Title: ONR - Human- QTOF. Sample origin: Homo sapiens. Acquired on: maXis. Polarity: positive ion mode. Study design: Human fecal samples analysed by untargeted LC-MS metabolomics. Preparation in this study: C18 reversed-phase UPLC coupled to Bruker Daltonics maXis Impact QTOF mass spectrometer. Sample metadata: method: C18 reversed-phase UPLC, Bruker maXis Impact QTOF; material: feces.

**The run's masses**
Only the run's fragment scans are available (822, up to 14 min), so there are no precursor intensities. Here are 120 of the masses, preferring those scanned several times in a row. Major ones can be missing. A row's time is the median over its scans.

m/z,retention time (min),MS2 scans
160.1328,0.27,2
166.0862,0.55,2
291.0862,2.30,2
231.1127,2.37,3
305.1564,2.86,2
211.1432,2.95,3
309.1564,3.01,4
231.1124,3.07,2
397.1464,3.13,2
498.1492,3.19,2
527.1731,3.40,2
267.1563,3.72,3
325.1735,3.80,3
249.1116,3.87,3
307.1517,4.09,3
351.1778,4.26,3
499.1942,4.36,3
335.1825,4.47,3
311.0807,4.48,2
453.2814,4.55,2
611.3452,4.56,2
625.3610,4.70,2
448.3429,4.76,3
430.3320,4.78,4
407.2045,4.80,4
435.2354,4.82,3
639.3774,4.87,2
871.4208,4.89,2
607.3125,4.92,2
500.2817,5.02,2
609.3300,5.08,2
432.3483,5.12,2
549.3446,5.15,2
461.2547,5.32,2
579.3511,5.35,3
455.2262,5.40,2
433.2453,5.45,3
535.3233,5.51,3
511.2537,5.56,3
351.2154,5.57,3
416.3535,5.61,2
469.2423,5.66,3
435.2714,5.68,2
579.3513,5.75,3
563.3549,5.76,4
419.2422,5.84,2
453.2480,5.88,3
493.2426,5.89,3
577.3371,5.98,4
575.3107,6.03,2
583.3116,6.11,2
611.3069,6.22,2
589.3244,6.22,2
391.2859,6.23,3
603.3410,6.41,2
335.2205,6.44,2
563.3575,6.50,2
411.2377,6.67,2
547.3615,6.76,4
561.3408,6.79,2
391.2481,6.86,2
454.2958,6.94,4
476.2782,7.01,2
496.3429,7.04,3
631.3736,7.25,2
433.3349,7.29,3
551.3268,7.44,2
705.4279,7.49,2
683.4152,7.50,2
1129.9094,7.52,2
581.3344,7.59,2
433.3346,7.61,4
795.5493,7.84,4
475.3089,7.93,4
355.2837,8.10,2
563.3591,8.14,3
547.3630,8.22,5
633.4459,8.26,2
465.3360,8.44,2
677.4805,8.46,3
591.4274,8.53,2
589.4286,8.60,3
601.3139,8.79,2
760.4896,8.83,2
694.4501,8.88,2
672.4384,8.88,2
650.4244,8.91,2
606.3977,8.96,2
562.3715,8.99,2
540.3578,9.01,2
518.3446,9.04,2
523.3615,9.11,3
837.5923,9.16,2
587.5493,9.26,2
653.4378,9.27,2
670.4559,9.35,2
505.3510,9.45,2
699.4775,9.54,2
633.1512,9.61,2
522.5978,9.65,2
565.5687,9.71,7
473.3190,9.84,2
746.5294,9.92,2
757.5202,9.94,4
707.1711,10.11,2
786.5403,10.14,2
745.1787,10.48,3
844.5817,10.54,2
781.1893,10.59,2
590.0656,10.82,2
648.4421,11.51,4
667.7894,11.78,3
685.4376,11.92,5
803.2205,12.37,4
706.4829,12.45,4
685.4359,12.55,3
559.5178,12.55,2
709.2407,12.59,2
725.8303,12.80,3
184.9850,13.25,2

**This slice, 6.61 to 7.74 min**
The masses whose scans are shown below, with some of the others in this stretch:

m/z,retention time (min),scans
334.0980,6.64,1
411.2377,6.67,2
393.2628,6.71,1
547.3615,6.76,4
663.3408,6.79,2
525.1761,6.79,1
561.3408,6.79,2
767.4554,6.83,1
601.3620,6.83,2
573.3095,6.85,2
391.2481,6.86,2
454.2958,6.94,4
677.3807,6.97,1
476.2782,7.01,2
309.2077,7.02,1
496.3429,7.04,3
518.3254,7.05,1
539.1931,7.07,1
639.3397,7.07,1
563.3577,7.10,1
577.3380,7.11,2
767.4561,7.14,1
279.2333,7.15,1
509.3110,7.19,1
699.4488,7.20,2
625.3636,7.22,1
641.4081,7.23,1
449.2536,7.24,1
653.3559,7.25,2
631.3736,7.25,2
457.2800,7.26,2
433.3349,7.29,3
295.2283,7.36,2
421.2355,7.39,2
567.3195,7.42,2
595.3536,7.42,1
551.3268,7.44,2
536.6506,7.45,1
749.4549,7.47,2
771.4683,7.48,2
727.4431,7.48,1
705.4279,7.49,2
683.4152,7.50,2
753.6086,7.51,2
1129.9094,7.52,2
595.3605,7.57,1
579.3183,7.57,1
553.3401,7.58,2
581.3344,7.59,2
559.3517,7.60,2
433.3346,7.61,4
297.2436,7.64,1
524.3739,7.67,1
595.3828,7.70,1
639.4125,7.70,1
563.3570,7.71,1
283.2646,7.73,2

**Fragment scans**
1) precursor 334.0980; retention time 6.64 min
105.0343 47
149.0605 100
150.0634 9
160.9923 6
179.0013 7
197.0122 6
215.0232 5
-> Unassigned.

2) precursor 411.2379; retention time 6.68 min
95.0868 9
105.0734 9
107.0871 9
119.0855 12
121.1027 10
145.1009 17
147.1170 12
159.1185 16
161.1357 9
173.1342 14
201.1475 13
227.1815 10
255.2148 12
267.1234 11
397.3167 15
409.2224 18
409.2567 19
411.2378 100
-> Composition C20H36NaO7+; not identified further. (p = 0.98). Class: Glycerolipids. A better scan would help confirm this.
Peak assignments: 411.2378 C20H36NaO7+ (precursor) | 267.1234 C12H20NaO5+ loss of C8H16O2 | 227.1815 C17H23+ | 201.1475 C11H21O3+ | 173.1342 C13H17+ | 159.1185 C12H15+ | 147.1170 C11H15+ | 145.1009 C11H13+ | 121.1027 C9H13+ | 119.0855 C9H11+ | 107.0871 C8H11+ | 95.0868 C7H11+

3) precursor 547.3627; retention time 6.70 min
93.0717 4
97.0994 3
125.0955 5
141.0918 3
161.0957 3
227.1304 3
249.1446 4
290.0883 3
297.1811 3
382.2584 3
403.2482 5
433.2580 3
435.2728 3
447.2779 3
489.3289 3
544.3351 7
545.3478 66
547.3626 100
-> Ion formula probably C30H52NaO7+. A better scan would help confirm this.

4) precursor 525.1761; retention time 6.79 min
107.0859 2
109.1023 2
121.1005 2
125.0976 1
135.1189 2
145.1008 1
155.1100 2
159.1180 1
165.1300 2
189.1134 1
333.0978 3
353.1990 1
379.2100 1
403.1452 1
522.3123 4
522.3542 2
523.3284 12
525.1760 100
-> Small ions: 159.1180 C12H15+, 125.0976 C8H13O+, 109.1023 C8H13+, 107.0859 C8H11+.

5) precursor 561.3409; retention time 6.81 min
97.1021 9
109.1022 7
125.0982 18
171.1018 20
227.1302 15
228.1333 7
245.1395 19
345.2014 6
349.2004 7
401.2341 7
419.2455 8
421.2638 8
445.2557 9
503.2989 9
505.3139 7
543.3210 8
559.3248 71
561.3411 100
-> Ion formula probably C30H50NaO8+. This spectrum alone may not be enough to confirm it.

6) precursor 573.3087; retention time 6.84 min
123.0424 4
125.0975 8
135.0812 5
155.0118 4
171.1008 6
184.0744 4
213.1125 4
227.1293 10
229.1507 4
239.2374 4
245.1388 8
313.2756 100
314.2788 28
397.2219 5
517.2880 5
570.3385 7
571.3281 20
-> A weak lead: LPI 16:0, C25H49O12P, [M+H]+. (p = 0.56).
Peak assignments: 313.2756 C19H37O3+ | 245.1388 C12H21O5+ | 239.2374 C16H31O+ | 227.1293 C12H19O4+ | 213.1125 C11H17O4+ | 171.1008 C9H15O3+ | 135.0812 C9H11O+ | 125.0975 C8H13O+

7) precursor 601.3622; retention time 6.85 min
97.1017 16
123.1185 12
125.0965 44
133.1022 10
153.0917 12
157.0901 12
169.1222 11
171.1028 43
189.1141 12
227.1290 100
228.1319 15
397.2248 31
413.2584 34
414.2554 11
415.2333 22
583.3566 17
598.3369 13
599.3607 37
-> Small ions: 133.1022 C10H13+, 123.1185 C9H15+, 97.1017 C7H13+.

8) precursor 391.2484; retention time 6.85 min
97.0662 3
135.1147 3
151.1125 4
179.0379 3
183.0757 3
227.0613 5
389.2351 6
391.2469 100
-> Ion formula probably C21H36NaO5+. A better scan would help confirm this.

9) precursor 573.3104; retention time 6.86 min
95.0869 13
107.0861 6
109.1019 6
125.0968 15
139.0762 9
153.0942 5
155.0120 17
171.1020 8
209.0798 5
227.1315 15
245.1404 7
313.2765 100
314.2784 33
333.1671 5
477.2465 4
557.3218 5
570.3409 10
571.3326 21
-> A weak lead: LPI 16:0, C25H49O12P, [M+H]+. A better scan would help confirm this. (p = 0.67).
Peak assignments: 477.2465 C19H42O11P+ loss of C6H8O | 333.1671 C12H30O8P+ | 313.2765 C19H37O3+ | 245.1404 C12H21O5+ | 209.0798 C11H13O4+ | 171.1020 C9H15O3+ | 139.0762 C8H11O2+ | 125.0968 C8H13O+ | 109.1019 C8H13+ | 107.0861 C8H11+ | 95.0869 C7H11+

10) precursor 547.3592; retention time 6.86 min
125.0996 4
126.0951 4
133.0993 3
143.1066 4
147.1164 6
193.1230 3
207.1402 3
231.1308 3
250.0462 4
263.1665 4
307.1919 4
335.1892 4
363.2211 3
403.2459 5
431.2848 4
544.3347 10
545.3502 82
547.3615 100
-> Ion formula probably C30H52NaO7+. A better scan would help confirm this.

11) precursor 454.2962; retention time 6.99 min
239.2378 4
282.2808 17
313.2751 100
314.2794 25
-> lysophosphatidylethanolamine; LPE 16:0; C21H44NO7P; [M+H]+.
Peak assignments: 313.2751 C19H37O3+ loss of C2H8NO4P | 282.2808 C18H36NO+ loss of C3H9O6P | 239.2378 C16H31O+

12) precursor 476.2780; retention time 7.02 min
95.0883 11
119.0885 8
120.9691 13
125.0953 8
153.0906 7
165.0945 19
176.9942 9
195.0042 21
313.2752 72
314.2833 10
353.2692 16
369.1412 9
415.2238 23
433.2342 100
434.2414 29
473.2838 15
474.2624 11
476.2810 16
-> Appears at about the same time as scan 11, and together they fit one molecule, C21H44NO7P, as [M+H]+ there and [M+Na]+ here. Probably LPE 16:0, C21H44NO7P, as [M+Na]+. (p = 0.87).
Peak assignments: 476.2810 C21H44NNaO7P+ (precursor) | 433.2342 C19H39NaO7P+ loss of C2H5N | 415.2238 C19H37NaO6P+ loss of C2H7NO | 353.2692 C19H38NaO4+ loss of C2H6NO3P | 313.2752 C19H37O3+ loss of C2H7NNaO4P | 153.0906 C9H13O2+ | 120.9691 C2H2O4P+

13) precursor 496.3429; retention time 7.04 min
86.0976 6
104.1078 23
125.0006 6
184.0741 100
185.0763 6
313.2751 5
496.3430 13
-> [M+H]+ of LPC 16:0, C24H50NO7P (rule-based lipid annotation).
Peak assignments: 496.3430 C24H51NO7P+ (precursor) | 313.2751 C19H37O3+ loss of C5H14NO4P | 184.0741 C5H15NO4P+ | 125.0006 C2H6O4P+ | 104.1078 C5H14NO+ | 86.0976 C5H12N+

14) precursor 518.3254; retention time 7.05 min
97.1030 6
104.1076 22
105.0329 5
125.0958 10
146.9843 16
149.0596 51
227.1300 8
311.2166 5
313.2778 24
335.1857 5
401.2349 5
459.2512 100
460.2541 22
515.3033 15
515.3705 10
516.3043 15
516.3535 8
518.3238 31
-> Comes out with scan 13, and together they fit one molecule, C24H50NO7P, as [M+H]+ there and [M+Na]+ here. A weak lead: LPC 16:0, C24H50NO7P, [M+Na]+. (p = 0.61).
Peak assignments: 518.3238 C24H50NNaO7P+ (precursor) | 459.2512 C21H41NaO7P+ loss of C3H9N | 227.1300 C12H19O4+ | 149.0596 C9H9O2+ | 146.9843 C4H4O4P+ | 125.0958 C8H13O+ | 105.0329 C7H5O+ | 104.1076 C5H14NO+ | 97.1030 C7H13+

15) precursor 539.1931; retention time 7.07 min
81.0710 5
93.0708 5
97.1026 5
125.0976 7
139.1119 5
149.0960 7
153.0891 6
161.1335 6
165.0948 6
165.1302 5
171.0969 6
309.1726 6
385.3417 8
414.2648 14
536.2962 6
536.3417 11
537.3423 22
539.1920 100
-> Small ions: 161.1335 C12H17+, 125.0976 C8H13O+, 97.1026 C7H13+, 93.0708 C7H9+, 81.0710 C6H9+.

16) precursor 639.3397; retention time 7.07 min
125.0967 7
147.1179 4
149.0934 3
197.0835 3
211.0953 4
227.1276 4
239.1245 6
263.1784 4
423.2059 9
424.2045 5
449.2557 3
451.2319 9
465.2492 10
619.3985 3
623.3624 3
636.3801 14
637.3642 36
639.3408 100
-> Small ions: 147.1179 C11H15+.

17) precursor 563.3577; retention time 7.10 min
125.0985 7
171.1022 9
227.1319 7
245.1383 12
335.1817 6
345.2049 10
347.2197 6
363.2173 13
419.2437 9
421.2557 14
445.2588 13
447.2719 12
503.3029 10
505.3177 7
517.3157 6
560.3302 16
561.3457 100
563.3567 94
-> No confident match or formula.

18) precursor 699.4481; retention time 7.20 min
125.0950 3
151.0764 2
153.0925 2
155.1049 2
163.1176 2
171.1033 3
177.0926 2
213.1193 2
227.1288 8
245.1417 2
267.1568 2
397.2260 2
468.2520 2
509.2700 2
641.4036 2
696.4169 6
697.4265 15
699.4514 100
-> Tentative formulas, best first: C43H57F2N4O2+ 0.16.

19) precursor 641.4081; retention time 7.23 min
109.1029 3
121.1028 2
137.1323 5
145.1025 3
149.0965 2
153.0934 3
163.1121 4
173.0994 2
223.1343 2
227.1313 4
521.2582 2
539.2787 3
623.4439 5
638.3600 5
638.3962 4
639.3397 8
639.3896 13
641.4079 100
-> Small ions: 145.1025 C11H13+, 121.1028 C9H13+, 109.1029 C8H13+.

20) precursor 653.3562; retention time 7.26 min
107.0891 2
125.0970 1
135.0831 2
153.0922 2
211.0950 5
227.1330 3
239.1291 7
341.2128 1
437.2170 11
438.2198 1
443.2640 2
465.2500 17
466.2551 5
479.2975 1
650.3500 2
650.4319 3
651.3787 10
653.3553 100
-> Ion formula probably C32H54NaO12+. (p = 0.57).
Peak assignments: 653.3553 C32H54NaO12+ (precursor) | 239.1291 C13H19O4+ | 211.0950 C9H16NaO4+ | 153.0922 C9H13O2+ | 125.0970 C8H13O+

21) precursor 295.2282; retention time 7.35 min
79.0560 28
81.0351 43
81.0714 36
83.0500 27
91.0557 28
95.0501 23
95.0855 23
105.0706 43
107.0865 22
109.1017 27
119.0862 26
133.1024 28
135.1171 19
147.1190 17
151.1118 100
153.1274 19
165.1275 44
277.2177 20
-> A weak lead: FA 18:3;O, C18H30O3, [M+H]+. (p = 0.51).
Peak assignments: 277.2177 C18H29O2+ loss of H2O | 165.1275 C11H17O+ loss of C7H14O2 | 153.1274 C10H17O+ loss of C8H14O2 | 151.1118 C10H15O+ loss of C8H16O2 | 135.1171 C10H15+ loss of C8H16O3 | 133.1024 C10H13+ loss of C8H18O3 | 119.0862 C9H11+ loss of C9H20O3 | 109.1017 C8H13+ loss of C10H18O3 | 107.0865 C8H11+ loss of C10H20O3 | 105.0706 C8H9+ loss of C10H22O3 | 95.0855 C7H11+ | 95.0501 C6H7O+ | 91.0557 C7H7+ | 83.0500 C5H7O+ | 81.0714 C6H9+ | 81.0351 C5H5O+

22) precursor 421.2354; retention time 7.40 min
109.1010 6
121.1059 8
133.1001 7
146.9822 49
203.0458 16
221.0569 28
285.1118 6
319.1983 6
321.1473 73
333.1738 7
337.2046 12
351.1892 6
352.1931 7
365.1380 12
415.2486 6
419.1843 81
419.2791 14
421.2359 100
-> Composition C18H39NaO7P+; not identified further.

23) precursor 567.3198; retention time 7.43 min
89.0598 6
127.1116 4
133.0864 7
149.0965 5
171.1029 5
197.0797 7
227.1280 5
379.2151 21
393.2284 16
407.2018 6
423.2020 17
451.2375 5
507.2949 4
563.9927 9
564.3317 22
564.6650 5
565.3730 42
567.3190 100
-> Losses from the precursor: C2H4O2 to 507.2949. Small ions: 89.0598 C4H9O2+. Possible markers: 89.0598 (polyethylene glycol unit).

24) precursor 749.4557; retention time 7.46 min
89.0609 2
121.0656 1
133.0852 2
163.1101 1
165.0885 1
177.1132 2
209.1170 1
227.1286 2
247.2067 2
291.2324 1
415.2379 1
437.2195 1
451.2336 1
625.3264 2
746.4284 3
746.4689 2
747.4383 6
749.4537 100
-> Ion formula probably C41H65O12+. A better scan would help confirm this. (p = 0.67).
Peak assignments: 749.4537 C41H65O12+ (precursor) | 625.3264 C32H49O12+ loss of C9H16 | 451.2336 C24H35O8+ | 437.2195 C23H33O8+ | 291.2324 C19H31O2+ | 247.2067 C17H27O+ | 227.1286 C12H19O4+ | 209.1170 C12H17O3+ | 121.0656 C8H9O+

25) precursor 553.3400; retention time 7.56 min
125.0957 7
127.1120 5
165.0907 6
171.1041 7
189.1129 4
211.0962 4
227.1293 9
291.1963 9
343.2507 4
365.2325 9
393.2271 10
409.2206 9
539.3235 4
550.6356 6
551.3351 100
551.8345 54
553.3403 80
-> Ion formula probably C28H50NaO9+. Some main peaks are unassigned, so the spectrum may be mixed.

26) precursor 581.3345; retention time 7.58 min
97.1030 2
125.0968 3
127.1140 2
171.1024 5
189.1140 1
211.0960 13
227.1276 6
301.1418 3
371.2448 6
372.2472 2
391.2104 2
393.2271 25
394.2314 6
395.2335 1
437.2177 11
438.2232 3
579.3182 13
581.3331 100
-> Ion formula probably C29H50NaO10+.
Peak assignments: 581.3331 C29H50NaO10+ (precursor) | 437.2177 C21H34NaO8+ loss of C8H16O2 | 391.2104 C20H32NaO6+ loss of C9H18O4 | 189.1140 C9H17O4+ | 171.1024 C9H15O3+ | 125.0968 C8H13O+

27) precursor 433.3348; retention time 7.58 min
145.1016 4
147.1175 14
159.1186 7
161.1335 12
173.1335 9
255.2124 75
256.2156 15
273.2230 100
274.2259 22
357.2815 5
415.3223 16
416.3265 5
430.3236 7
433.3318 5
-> [M+H]+ of C27H44O4; a weak lead is Barbourgenin, CC1C2C(CC3C4CCC5CC(O)CCC5(C)C4CCC32C)OC12CCC(CO)CO2 or something close to it. (p = 0.50).
Peak assignments: 433.3318 C27H45O4+ (precursor) | 415.3223 C27H43O3+ loss of H2O | 357.2815 C24H37O2+ loss of C3H8O2 | 273.2230 C19H29O+ loss of C8H16O3 | 255.2124 C19H27+ loss of C8H18O4 | 173.1335 C13H17+ | 161.1335 C12H17+ | 159.1186 C12H15+ | 147.1175 C11H15+ | 145.1016 C11H13+

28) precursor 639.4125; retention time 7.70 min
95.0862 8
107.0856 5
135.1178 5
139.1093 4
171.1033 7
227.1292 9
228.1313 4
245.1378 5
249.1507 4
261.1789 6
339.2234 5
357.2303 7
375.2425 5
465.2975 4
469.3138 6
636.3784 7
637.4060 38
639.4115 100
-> Small ions: 135.1178 C10H15+, 95.0862 C7H11+.

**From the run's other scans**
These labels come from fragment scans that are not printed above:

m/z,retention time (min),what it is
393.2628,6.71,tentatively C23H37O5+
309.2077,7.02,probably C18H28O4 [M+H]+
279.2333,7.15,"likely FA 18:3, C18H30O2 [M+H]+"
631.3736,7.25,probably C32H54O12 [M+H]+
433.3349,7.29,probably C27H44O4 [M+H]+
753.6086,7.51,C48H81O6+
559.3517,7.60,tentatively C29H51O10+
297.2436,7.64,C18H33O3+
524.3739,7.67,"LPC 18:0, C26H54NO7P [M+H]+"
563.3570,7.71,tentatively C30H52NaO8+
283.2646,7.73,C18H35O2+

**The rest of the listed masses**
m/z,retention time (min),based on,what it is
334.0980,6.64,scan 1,unassigned
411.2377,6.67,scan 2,probably C20H36NaO7+
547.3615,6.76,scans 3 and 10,tentatively C30H52NaO7+
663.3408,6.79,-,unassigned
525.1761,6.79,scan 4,unassigned
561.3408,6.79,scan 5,tentatively C30H50NaO8+
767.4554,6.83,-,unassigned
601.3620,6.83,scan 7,unassigned
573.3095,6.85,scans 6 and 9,"tentatively LPI 16:0, C25H49O12P [M+H]+"
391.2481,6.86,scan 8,tentatively C21H36NaO5+
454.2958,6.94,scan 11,"LPE 16:0, C21H44NO7P [M+H]+"
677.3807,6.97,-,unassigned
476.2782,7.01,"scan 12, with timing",probably [M+Na]+ of the molecule that gives 454.2958 (LPE 16:0)
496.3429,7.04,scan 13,"LPC 16:0, C24H50NO7P [M+H]+"
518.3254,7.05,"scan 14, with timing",probably [M+Na]+ of the molecule that gives 496.3429 (LPC 16:0)
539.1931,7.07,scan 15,unassigned
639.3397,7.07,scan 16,unassigned
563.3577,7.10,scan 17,unassigned
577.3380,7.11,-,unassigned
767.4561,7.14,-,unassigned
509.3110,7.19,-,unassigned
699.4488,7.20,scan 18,unassigned
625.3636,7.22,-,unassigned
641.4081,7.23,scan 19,unassigned
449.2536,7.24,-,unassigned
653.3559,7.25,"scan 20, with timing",probably [M+Na]+ of the molecule that gives 631.3736 (C32H54O12)
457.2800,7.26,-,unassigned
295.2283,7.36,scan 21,"tentatively FA 18:3;O, C18H30O3 [M+H]+"
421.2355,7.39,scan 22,probably C18H39NaO7P+
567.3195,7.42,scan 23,unassigned
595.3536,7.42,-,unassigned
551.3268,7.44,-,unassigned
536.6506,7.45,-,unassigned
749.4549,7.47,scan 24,"tentatively C41H65O12+, in a PEG-type series, so probably a contaminant"
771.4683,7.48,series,"likely an ethoxylated polymer, one of a series 44.026 Da apart in neutral mass"
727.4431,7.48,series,"likely an ethoxylated polymer, one of a series 44.026 Da apart in neutral mass"
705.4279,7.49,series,"likely an ethoxylated polymer, one of a series 44.026 Da apart in neutral mass"
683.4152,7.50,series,"likely an ethoxylated polymer, one of a series 44.026 Da apart in neutral mass"
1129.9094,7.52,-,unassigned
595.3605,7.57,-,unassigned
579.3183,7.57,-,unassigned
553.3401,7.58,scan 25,tentatively C28H50NaO9+ (the spectrum may be mixed)
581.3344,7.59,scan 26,tentatively C29H50NaO10+
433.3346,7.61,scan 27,"tentatively Barbourgenin or an isomer, C27H44O4 [M+H]+"
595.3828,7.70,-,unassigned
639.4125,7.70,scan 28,unassigned

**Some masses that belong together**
- At 6.94 min, 2 masses probably come from one molecule, LPE 16:0 (C21H44NO7P): 454.2958 [M+H]+ and 476.2782 [M+Na]+.
- At 7.04 min, 2 masses probably come from one molecule, LPC 16:0 (C24H50NO7P): 496.3429 [M+H]+ and 518.3254 [M+Na]+.
- At 7.25 min, 2 masses probably come from one molecule, C32H54O12: 631.3736 [M+H]+ and 653.3559 [M+Na]+.